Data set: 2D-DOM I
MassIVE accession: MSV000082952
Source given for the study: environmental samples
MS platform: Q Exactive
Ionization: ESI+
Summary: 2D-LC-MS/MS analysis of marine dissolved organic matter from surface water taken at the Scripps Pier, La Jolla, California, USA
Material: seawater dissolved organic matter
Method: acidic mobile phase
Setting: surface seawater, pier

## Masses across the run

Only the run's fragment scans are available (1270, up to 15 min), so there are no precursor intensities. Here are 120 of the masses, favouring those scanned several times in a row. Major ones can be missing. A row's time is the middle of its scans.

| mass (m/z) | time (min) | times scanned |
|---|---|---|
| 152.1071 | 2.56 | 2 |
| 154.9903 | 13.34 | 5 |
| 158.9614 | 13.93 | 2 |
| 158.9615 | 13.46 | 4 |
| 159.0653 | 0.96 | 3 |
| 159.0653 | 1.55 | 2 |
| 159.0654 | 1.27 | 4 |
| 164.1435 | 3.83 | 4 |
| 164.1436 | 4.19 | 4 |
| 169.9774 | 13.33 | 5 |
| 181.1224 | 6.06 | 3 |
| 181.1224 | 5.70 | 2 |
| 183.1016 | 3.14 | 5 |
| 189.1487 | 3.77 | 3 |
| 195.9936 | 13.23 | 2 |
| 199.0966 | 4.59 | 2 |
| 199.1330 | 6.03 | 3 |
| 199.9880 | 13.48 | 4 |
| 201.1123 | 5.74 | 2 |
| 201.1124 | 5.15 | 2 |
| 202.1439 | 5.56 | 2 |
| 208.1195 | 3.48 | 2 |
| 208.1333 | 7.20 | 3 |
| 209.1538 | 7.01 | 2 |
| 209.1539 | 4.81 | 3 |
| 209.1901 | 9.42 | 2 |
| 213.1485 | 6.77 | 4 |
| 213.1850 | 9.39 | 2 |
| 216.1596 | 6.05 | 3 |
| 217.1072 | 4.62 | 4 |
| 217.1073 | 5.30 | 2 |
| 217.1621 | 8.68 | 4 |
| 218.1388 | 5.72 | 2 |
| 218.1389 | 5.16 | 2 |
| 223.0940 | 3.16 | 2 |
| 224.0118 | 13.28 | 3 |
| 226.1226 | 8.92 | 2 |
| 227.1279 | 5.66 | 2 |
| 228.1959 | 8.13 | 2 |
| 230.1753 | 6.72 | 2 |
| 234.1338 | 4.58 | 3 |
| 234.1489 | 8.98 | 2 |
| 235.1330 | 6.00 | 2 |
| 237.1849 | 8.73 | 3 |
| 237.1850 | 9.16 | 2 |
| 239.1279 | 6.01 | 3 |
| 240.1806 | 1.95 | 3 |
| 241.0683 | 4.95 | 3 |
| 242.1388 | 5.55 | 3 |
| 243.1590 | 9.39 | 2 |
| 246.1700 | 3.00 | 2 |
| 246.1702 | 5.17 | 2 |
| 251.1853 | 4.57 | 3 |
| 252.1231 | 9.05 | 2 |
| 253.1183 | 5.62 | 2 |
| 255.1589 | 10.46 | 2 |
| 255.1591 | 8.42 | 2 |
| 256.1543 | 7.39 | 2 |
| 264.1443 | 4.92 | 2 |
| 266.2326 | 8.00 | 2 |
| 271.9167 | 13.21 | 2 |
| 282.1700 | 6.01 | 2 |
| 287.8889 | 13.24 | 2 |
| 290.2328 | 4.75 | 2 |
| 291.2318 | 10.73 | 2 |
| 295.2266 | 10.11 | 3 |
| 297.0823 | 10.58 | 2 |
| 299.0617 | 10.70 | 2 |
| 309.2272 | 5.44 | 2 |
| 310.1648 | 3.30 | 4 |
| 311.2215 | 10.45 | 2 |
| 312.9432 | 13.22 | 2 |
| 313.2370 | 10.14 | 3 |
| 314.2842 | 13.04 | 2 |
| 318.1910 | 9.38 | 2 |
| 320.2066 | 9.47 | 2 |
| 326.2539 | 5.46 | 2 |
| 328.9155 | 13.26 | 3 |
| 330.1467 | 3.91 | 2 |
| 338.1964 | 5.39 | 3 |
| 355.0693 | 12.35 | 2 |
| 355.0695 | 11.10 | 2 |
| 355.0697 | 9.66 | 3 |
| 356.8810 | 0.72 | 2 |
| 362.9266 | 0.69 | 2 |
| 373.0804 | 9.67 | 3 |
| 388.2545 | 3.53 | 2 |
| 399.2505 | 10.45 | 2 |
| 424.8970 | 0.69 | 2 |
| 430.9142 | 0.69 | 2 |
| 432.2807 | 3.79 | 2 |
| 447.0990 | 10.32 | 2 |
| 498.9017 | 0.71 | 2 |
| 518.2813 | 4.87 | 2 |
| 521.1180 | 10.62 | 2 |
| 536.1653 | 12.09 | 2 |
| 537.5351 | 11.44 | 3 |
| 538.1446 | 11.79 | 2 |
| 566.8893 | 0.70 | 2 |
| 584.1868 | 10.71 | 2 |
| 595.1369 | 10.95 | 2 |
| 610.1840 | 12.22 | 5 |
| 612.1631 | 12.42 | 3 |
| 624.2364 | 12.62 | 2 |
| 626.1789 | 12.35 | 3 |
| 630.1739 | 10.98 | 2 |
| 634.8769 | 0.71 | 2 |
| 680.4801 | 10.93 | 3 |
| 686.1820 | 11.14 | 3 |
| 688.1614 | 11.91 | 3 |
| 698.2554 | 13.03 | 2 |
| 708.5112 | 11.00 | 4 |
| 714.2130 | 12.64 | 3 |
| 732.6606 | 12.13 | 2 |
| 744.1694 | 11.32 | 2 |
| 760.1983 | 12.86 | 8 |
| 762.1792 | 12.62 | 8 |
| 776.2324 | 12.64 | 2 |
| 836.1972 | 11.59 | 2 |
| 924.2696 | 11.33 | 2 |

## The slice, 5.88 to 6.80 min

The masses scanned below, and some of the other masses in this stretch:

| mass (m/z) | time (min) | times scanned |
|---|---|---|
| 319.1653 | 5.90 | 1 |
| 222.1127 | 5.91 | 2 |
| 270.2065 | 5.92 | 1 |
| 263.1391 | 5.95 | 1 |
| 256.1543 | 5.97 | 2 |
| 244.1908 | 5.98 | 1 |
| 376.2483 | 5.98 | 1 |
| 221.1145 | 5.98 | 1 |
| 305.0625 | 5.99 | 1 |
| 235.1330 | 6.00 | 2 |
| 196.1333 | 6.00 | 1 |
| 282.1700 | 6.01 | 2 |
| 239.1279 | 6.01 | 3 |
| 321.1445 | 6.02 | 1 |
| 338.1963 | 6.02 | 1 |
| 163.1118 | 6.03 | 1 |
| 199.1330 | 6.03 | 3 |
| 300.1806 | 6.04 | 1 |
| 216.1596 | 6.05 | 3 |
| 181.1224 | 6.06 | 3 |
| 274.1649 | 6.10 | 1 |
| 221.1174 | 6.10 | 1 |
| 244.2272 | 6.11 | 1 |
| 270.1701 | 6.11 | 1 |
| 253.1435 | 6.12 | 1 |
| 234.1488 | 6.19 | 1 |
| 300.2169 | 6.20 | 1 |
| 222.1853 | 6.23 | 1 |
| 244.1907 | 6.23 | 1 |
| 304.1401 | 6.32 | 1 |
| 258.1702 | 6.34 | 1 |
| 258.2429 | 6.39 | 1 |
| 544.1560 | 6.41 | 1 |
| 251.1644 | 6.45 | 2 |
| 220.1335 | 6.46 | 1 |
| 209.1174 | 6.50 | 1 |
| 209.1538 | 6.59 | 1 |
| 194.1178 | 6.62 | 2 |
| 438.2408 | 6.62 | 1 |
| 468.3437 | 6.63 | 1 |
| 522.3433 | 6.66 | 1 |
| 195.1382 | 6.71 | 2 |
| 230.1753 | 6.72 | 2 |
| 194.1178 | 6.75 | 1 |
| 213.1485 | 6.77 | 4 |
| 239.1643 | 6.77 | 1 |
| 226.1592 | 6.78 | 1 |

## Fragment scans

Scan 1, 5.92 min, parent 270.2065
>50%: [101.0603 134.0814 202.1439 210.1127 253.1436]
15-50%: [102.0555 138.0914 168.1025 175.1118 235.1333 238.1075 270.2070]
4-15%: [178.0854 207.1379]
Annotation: The ion is C15H28NO3+.
Peaks: 101.0603 = C5H9O2+; 102.0555 = C4H8NO2+; 134.0814 = C5H12NO3+; 138.0914 = C8H12NO+; 168.1025 = C9H14NO2+; 175.1118 = C12H15O+; 202.1439 = C10H20NO3+; 207.1379 = C13H19O2+; 270.2070 = C15H28NO3+ precursor

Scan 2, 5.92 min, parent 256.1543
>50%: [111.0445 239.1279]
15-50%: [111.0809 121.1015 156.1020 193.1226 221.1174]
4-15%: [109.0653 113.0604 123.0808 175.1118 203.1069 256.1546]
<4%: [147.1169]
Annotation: The ion is C13H22NO4+.
Peaks: 109.0653 = C7H9O+; 111.0445 = C6H7O2+; 111.0809 = C7H11O+; 113.0604 = C6H9O2+; 121.1015 = C9H13+; 123.0808 = C8H11O+; 156.1020 = C8H14NO2+; 175.1118 = C12H15O+; 193.1226 = C12H17O2+; 203.1069 = C13H15O2+; 221.1174 = C13H17O3+; 239.1279 = C13H19O4+; 256.1546 = C13H22NO4+ precursor

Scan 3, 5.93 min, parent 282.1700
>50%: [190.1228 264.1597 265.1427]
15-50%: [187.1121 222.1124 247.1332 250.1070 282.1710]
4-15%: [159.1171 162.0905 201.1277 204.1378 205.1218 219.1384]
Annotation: C15H24NO4+; most likely C15H23NO4 as [M+H]+. No structure assigned.
Peaks: 159.1171 = C12H15+; 187.1121 = C13H15O+; 190.1228 = C12H16NO+; 201.1277 = C14H17O+; 204.1378 = C13H18NO+; 205.1218 = C13H17O2+; 219.1384 = C14H19O2+; 222.1124 = C12H16NO3+; 247.1332 = C15H19O3+; 264.1597 = C15H22NO3+; 282.1710 = C15H24NO4+ precursor

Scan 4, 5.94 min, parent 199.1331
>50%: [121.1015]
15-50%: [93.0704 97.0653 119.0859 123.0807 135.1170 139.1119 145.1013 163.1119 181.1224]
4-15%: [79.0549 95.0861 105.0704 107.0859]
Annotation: The ion is C11H19O3+.
Peaks: 79.0549 = C6H7+; 93.0704 = C7H9+; 95.0861 = C7H11+; 97.0653 = C6H9O+; 105.0704 = C8H9+; 107.0859 = C8H11+; 119.0859 = C9H11+; 121.1015 = C9H13+; 123.0807 = C8H11O+; 135.1170 = C10H15+; 139.1119 = C9H15O+; 145.1013 = C11H13+; 163.1119 = C11H15O+; 181.1224 = C11H17O2+

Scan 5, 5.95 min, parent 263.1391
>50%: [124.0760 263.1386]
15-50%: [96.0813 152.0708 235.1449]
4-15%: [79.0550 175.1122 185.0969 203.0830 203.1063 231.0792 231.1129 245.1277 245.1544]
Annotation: Tentative composition C14H19N2O3+.
Peaks: 79.0550 = C6H7+; 96.0813 = C6H10N+; 124.0760 = C7H10NO+; 152.0708 = C8H10NO2+; 175.1122 = C12H15O+; 185.0969 = C13H13O+; 203.1063 = C13H15O2+; 231.1129 = C13H15N2O2+; 235.1449 = C13H19N2O2+; 263.1386 = C14H19N2O3+ precursor

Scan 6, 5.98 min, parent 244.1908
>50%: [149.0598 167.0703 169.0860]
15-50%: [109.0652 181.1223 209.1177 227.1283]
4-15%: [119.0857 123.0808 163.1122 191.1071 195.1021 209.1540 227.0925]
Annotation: Tentative composition C13H26NO3+. Another ion of the same compound would help confirm this. Some main peaks are unassigned, so the spectrum may be mixed.

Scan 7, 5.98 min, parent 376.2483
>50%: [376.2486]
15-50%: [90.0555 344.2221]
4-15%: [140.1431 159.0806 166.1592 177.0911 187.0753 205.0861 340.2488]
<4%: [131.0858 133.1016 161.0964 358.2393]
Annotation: The ion is C22H34NO4+.
Peaks: 90.0555 = C3H8NO2+; 131.0858 = C10H11+; 133.1016 = C10H13+; 140.1431 = C9H18N+; 159.0806 = C11H11O+; 161.0964 = C11H13O+; 166.1592 = C11H20N+; 177.0911 = C11H13O2+; 187.0753 = C12H11O2+; 205.0861 = C12H13O3+; 344.2221 = C21H30NO3+; 358.2393 = C22H32NO3+; 376.2486 = C22H34NO4+ precursor

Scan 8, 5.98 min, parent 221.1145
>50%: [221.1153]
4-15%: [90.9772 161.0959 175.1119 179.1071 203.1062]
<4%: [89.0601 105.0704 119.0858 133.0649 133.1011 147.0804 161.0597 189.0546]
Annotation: C11H18NaO3+; most likely C11H18O3 as [M+Na]+. No structure assigned. Another ion of the same compound would help confirm this.
Peaks: 105.0704 = C8H9+; 119.0858 = C9H11+; 133.0649 = C9H9O+; 133.1011 = C10H13+; 147.0804 = C10H11O+; 161.0959 = C11H13O+; 179.1071 = C11H15O2+; 221.1153 = C11H18NaO3+ precursor

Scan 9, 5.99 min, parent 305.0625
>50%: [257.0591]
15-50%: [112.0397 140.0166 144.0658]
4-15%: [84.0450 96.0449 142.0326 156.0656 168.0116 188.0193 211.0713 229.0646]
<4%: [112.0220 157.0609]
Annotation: The ion is C11H17N2O4S2+.
Peaks: 84.0450 = C4H6NO+; 96.0449 = C5H6NO+; 112.0397 = C5H6NO2+; 140.0166 = C6H6NOS+; 142.0326 = C6H8NOS+; 144.0658 = C6H10NO3+; 156.0656 = C7H10NO3+; 168.0116 = C7H6NO2S+; 188.0193 = C7H10NOS2+; 211.0713 = C9H11N2O4+; 229.0646 = C9H13N2O3S+; 257.0591 = C10H13N2O4S+

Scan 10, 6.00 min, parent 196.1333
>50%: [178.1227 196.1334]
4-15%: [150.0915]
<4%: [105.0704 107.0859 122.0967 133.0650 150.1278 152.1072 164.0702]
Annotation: The ion is C11H18NO2+.
Peaks: 150.0915 = C9H12NO+; 178.1227 = C11H16NO+; 196.1334 = C11H18NO2+ precursor

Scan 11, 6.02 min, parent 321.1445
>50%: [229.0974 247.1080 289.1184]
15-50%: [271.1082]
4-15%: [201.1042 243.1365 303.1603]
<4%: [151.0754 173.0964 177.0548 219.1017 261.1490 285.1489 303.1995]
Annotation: C16H21N2O5+; most likely C16H20N2O5 as [M+H]+. No structure assigned.
Peaks: 229.0974 = C13H13N2O2+; 247.1080 = C13H15N2O3+; 271.1082 = C15H15N2O3+; 289.1184 = C15H17N2O4+

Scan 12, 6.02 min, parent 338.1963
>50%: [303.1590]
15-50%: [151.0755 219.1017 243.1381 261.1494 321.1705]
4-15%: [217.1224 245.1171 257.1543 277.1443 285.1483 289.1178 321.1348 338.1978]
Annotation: C18H28NO5+; most likely C18H24O5 as [M+NH4]+. No structure assigned.
Peaks: 151.0755 = C9H11O2+; 217.1224 = C14H17O2+; 219.1017 = C13H15O3+; 243.1381 = C16H19O2+; 245.1171 = C15H17O3+; 257.1543 = C17H21O2+; 261.1494 = C16H21O3+; 277.1443 = C16H21O4+; 285.1483 = C18H21O3+; 303.1590 = C18H23O4+; 321.1705 = C18H25O5+; 338.1978 = C18H28NO5+ precursor

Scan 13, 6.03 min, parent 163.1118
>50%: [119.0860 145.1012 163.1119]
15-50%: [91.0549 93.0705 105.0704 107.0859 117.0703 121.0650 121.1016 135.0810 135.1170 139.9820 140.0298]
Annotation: Appears at about the same time as scan 8, and the two masses fit one molecule, C11H18O3, as [M+Na]+ there and [M+H-2H2O]+ here. So this ion is probably C11H15O+.
Peaks: 91.0549 = C7H7+; 93.0705 = C7H9+; 105.0704 = C8H9+; 107.0859 = C8H11+; 117.0703 = C9H9+; 119.0860 = C9H11+; 121.0650 = C8H9O+; 121.1016 = C9H13+; 135.0810 = C9H11O+; 135.1170 = C10H15+; 145.1012 = C11H13+; 163.1119 = C11H15O+ precursor

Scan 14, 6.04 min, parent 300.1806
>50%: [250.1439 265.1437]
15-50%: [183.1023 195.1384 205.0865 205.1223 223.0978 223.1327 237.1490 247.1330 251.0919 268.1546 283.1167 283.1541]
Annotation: The ion is C15H26NO5+.
Peaks: 183.1023 = C10H15O3+; 195.1384 = C12H19O2+; 205.0865 = C12H13O3+; 205.1223 = C13H17O2+; 223.0978 = C12H15O4+; 223.1327 = C13H19O3+; 237.1490 = C14H21O3+; 247.1330 = C15H19O3+; 250.1439 = C14H20NO3+; 265.1437 = C15H21O4+; 268.1546 = C14H22NO4+; 283.1541 = C15H23O5+

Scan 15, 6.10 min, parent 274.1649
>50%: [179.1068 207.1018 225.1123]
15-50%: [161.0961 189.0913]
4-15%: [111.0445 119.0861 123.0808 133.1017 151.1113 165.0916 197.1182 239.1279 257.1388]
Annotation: The ion is C13H24NO5+.
Peaks: 111.0445 = C6H7O2+; 119.0861 = C9H11+; 123.0808 = C8H11O+; 133.1017 = C10H13+; 151.1113 = C10H15O+; 161.0961 = C11H13O+; 165.0916 = C10H13O2+; 179.1068 = C11H15O2+; 189.0913 = C12H13O2+; 197.1182 = C11H17O3+; 207.1018 = C12H15O3+; 225.1123 = C12H17O4+; 239.1279 = C13H19O4+; 257.1388 = C13H21O5+

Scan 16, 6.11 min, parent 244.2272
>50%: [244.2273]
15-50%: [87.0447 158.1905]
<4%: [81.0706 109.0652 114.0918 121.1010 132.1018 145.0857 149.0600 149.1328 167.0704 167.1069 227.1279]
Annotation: [M]+ of C14H30NO2, probably 3-carboxypropyl-dimethyl-octylazanium, CCCCCCCC[N+](C)(C)CCCC(=O)O.
Possible structures for C14H30NO2 [M]+ (probability): 75% 3-carboxypropyl-dimethyl-octylazanium, CCCCCCCC[N+](C)(C)CCCC(=O)O; 25% something else
Peaks: 81.0706 = C6H9+; 87.0447 = C4H7O2+; 109.0652 = C7H9O+; 114.0918 = C6H12NO+; 121.1010 = C9H13+; 149.1328 = C11H17+; 158.1905 = C10H24N+; 244.2273 = C14H30NO2+ precursor

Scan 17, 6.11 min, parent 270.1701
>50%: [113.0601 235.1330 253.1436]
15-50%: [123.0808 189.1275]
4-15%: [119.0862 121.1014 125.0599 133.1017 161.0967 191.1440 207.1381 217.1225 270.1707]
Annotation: C14H24NO4+; most likely C14H20O4 as [M+NH4]+. No structure assigned.
Peaks: 113.0601 = C6H9O2+; 119.0862 = C9H11+; 121.1014 = C9H13+; 123.0808 = C8H11O+; 125.0599 = C7H9O2+; 133.1017 = C10H13+; 161.0967 = C11H13O+; 189.1275 = C13H17O+; 191.1440 = C13H19O+; 207.1381 = C13H19O2+; 217.1225 = C14H17O2+; 235.1330 = C14H19O3+; 253.1436 = C14H21O4+; 270.1707 = C14H24NO4+ precursor

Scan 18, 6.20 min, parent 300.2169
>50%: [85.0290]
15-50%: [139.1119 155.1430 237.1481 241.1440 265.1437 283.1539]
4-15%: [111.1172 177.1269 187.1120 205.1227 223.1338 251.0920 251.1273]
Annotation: The ion is C16H30NO4+.
Peaks: 85.0290 = C4H5O2+; 111.1172 = C8H15+; 139.1119 = C9H15O+; 155.1430 = C10H19O+; 187.1120 = C13H15O+; 205.1227 = C13H17O2+; 223.1338 = C13H19O3+; 237.1481 = C14H21O3+; 241.1440 = C13H21O4+

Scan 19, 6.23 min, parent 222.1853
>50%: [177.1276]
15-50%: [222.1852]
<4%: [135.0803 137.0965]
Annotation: The ion is C14H24NO+.
Peaks: 177.1276 = C12H17O+; 222.1852 = C14H24NO+ precursor

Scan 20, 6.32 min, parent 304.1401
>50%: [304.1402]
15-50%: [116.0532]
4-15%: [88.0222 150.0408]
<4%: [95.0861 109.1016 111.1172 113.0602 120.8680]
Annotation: Candidate ion formulas, none certain: C14H26NO2S2+ 0.89. The first would be C14H25NO2S2 as [M+H]+. Assuming C14H26NO2S2+: assigned ions: 150.0408 C5H12NS2+, 116.0532 C5H10NS+, 113.0602 C6H9O2+, 111.1172 C8H15+, 109.1016 C8H13+, 95.0861 C7H11+, 88.0222 C3H6NS+.

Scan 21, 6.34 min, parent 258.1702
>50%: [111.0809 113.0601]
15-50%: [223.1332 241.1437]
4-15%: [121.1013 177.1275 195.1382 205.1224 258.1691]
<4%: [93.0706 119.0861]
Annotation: The ion is C13H24NO4+. Likely class: Lactones.
Peaks: 111.0809 = C7H11O+; 113.0601 = C6H9O2+; 121.1013 = C9H13+; 177.1275 = C12H17O+; 195.1382 = C12H19O2+; 205.1224 = C13H17O2+; 223.1332 = C13H19O3+; 241.1437 = C13H21O4+; 258.1691 = C13H24NO4+ precursor

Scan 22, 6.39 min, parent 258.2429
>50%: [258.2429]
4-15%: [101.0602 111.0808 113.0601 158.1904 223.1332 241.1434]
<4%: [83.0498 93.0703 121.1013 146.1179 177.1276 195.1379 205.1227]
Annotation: Tentative composition C15H32NO2+.
Peaks: 83.0498 = C5H7O+; 101.0602 = C5H9O2+; 111.0808 = C7H11O+; 113.0601 = C6H9O2+; 121.1013 = C9H13+; 146.1179 = C7H16NO2+; 158.1904 = C10H24N+; 258.2429 = C15H32NO2+ precursor

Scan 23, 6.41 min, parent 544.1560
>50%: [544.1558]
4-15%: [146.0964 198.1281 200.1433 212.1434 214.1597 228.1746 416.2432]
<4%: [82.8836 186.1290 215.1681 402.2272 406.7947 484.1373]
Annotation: Mass differences fit C2H4O2 to 484.1373. Small ions: 146.0964 C10H12N+.

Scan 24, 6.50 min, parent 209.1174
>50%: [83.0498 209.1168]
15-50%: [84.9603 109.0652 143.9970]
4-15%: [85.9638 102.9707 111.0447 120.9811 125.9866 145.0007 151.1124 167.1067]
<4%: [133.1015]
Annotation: The ion is C12H17O3+.
Peaks: 83.0498 = C5H7O+; 109.0652 = C7H9O+; 111.0447 = C6H7O2+; 151.1124 = C10H15O+; 167.1067 = C10H15O2+; 209.1168 = C12H17O3+ precursor

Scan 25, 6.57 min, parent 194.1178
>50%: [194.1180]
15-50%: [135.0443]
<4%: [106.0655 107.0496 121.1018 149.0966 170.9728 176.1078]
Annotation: The ion is C11H16NO2+.
Peaks: 106.0655 = C7H8N+; 107.0496 = C7H7O+; 135.0443 = C8H7O2+; 194.1180 = C11H16NO2+ precursor

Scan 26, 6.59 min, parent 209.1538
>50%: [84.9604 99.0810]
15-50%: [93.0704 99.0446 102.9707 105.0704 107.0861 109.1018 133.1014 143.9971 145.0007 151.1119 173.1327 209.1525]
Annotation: The ion is C13H21O2+.
Peaks: 93.0704 = C7H9+; 99.0446 = C5H7O2+; 99.0810 = C6H11O+; 105.0704 = C8H9+; 107.0861 = C8H11+; 109.1018 = C8H13+; 133.1014 = C10H13+; 151.1119 = C10H15O+; 173.1327 = C13H17+; 209.1525 = C13H21O2+ precursor

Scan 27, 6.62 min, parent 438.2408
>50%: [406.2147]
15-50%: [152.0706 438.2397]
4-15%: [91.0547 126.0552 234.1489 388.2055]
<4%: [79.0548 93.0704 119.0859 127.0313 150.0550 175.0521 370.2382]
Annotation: Mass differences fit CH4O to 406.2147. Small ions: 152.0706 C8H10NO2+, 126.0552 C6H8NO2+. Candidate ion formulas, none certain: C23H37NO5P+ 0.13.

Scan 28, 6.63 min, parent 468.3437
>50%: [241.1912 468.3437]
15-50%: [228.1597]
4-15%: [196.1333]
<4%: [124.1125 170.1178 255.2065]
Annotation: Candidate ion formulas, none certain: C25H46N3O5+ 0.68. The first would be C25H45N3O5 as [M+H]+. Assuming C25H46N3O5+: fragments: 255.2065 C14H27N2O2+, 241.1912 C13H25N2O2+, 228.1597 C12H22NO3+, 196.1333 C11H18NO2+.

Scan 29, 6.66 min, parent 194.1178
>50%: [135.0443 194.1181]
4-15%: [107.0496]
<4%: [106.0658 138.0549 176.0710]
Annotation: The ion is C11H16NO2+.
Peaks: 107.0496 = C7H7O+; 135.0443 = C8H7O2+; 194.1181 = C11H16NO2+ precursor

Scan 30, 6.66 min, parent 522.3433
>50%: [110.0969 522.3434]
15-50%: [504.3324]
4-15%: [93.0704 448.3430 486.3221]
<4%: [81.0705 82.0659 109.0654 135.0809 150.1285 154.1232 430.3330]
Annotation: The ion is C29H48NO7+.
Peaks: 93.0704 = C7H9+; 110.0969 = C7H12N+; 430.3330 = C27H44NO3+; 448.3430 = C27H46NO4+; 486.3221 = C29H44NO5+; 504.3324 = C29H46NO6+; 522.3434 = C29H48NO7+ precursor

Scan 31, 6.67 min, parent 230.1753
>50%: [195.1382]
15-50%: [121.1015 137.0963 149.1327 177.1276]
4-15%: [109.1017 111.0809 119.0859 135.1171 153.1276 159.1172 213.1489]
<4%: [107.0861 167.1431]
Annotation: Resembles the [M+NH4]+ spectrum of 2-((1S)-1-Hydroxypentyl)-4-methoxy-2,3-dihydropyran-6-one (CCCCC(O)C1CC(OC)=CC(=O)O1, m/z 232.1543); the precursor differs by +CH2 -O. 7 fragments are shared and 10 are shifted. Ion C12H24NO3+, neutral C12H20O3. The formula is firmer than the structure.
Peaks: 107.0861 = C8H11+; 109.1017 = C8H13+; 111.0809 = C7H11O+; 119.0859 = C9H11+; 121.1015 = C9H13+; 135.1171 = C10H15+; 137.0963 = C9H13O+; 149.1327 = C11H17+; 153.1276 = C10H17O+; 167.1431 = C11H19O+; 177.1276 = C12H17O+; 195.1382 = C12H19O2+; 213.1489 = C12H21O3+

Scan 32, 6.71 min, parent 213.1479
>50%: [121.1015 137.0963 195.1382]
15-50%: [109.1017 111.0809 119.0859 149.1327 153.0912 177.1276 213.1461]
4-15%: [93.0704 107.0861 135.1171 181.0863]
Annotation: Comes out with scan 31, and the two masses fit one molecule, C12H20O3, as [M+NH4]+ there and [M+H]+ here. The ion is then C12H21O3+.
Peaks: 93.0704 = C7H9+; 107.0861 = C8H11+; 109.1017 = C8H13+; 111.0809 = C7H11O+; 119.0859 = C9H11+; 121.1015 = C9H13+; 135.1171 = C10H15+; 137.0963 = C9H13O+; 149.1327 = C11H17+; 153.0912 = C9H13O2+; 177.1276 = C12H17O+; 195.1382 = C12H19O2+

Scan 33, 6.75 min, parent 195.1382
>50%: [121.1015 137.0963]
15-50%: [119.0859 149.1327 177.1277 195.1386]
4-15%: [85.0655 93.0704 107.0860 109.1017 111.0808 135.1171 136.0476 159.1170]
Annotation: Elutes with scan 31, and the two masses fit one molecule, C12H20O3, as [M+NH4]+ there and [M+H-H2O]+ here. So this ion is probably C12H19O2+.
Peaks: 85.0655 = C5H9O+; 93.0704 = C7H9+; 107.0860 = C8H11+; 109.1017 = C8H13+; 111.0808 = C7H11O+; 119.0859 = C9H11+; 121.1015 = C9H13+; 135.1171 = C10H15+; 137.0963 = C9H13O+; 149.1327 = C11H17+; 159.1170 = C12H15+; 177.1277 = C12H17O+; 195.1386 = C12H19O2+ precursor

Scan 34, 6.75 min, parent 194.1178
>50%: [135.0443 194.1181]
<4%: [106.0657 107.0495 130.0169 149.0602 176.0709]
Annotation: The ion is C11H16NO2+.
Peaks: 107.0495 = C7H7O+; 135.0443 = C8H7O2+; 194.1181 = C11H16NO2+ precursor

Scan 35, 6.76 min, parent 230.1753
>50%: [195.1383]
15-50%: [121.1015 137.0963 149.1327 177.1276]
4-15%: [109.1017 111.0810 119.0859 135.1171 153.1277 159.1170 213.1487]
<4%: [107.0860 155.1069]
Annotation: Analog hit: 2-((1S)-1-Hydroxypentyl)-4-methoxy-2,3-dihydropyran-6-one | CCCCC(O)C1CC(OC)=CC(=O)O1 | [M+NH4]+ | delta -1.9793 | +CH2 -O. 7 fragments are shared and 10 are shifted. That gives C12H20O3 ([M+NH4]+). The scaffold is a hypothesis.
Peaks: 107.0860 = C8H11+; 109.1017 = C8H13+; 111.0810 = C7H11O+; 119.0859 = C9H11+; 121.1015 = C9H13+; 135.1171 = C10H15+; 137.0963 = C9H13O+; 149.1327 = C11H17+; 153.1277 = C10H17O+; 155.1069 = C9H15O2+; 177.1276 = C12H17O+; 195.1383 = C12H19O2+; 213.1487 = C12H21O3+

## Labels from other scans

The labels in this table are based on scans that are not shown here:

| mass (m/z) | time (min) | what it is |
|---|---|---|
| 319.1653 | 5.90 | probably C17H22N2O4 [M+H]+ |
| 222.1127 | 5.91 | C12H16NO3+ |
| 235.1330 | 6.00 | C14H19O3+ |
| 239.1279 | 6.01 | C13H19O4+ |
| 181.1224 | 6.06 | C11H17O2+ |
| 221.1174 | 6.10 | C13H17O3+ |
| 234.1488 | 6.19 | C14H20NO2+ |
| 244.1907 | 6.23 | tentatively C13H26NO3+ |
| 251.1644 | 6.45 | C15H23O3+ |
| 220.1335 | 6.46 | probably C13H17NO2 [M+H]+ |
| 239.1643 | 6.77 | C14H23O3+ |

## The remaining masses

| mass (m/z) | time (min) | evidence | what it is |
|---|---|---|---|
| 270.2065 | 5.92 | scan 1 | C15H28NO3+ |
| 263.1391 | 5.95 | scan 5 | tentatively C14H19N2O3+ |
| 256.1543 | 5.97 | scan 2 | C13H22NO4+ |
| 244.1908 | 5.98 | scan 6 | tentatively C13H26NO3+ (the spectrum may be mixed) |
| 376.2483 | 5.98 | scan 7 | C22H34NO4+ |
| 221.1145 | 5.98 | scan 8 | probably C11H18O3 [M+Na]+ |
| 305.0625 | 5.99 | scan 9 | C11H17N2O4S2+ |
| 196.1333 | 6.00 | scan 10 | C11H18NO2+ |
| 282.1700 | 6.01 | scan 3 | probably C15H23NO4 [M+H]+ |
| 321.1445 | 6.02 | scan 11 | probably C16H20N2O5 [M+H]+ |
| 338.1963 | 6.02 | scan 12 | probably C18H24O5 [M+NH4]+ |
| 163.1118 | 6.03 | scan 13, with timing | probably [M+H-2H2O]+ of the molecule that gives 221.1145 (C11H18O3) |
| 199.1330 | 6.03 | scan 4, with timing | probably [M+H]+ of the molecule that gives 221.1145 (C11H18O3) |
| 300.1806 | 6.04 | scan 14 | C15H26NO5+ |
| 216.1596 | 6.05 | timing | probably [M+NH4]+ of the molecule that gives 221.1145 (C11H18O3) |
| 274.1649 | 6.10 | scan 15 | C13H24NO5+ |
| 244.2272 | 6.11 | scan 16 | likely 3-carboxypropyl-dimethyl-octylazanium, C14H30NO2 [M]+, usually a lab contaminant |
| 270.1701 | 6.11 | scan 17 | probably C14H20O4 [M+NH4]+ |
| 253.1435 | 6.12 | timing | probably [M+H]+ of the molecule that gives 270.1701 (C14H20O4) |
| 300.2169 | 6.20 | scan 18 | C16H30NO4+ |
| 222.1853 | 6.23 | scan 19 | C14H24NO+ |
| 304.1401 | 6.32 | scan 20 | unassigned |
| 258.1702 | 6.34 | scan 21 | C13H24NO4+ |
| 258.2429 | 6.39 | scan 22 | tentatively C15H32NO2+ |
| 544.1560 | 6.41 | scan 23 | unassigned |
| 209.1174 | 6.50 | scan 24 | C12H17O3+ |
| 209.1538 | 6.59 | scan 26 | C13H21O2+ |
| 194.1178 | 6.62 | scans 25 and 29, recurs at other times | C11H16NO2+ (perhaps background, or a peak's tail) |
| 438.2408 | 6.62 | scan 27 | unassigned |
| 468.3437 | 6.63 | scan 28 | unassigned |
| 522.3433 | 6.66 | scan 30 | C29H48NO7+ |
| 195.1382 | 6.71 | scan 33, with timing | probably [M+H-H2O]+ of the molecule that gives 213.1485 (C12H20O3) |
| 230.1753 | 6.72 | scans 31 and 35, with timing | probably [M+NH4]+ of the molecule that gives 213.1485 (C12H20O3) |
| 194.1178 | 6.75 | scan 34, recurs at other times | C11H16NO2+ (perhaps background, or a peak's tail) |
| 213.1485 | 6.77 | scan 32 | probably C12H20O3 [M+H]+ |
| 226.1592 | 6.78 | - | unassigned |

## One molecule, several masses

- At 5.98 min, 4 masses probably come from one molecule, C11H18O3: 221.1145 [M+Na]+, 199.1330 [M+H]+, 216.1596 [M+NH4]+ and 163.1118 [M+H-2H2O]+.
- At 6.11 min, 2 masses probably come from one molecule, C14H20O4: 270.1701 [M+NH4]+ and 253.1435 [M+H]+.
- At 6.77 min, 3 masses probably come from one molecule, C12H20O3: 213.1485 [M+H]+, 230.1753 [M+NH4]+ and 195.1382 [M+H-H2O]+.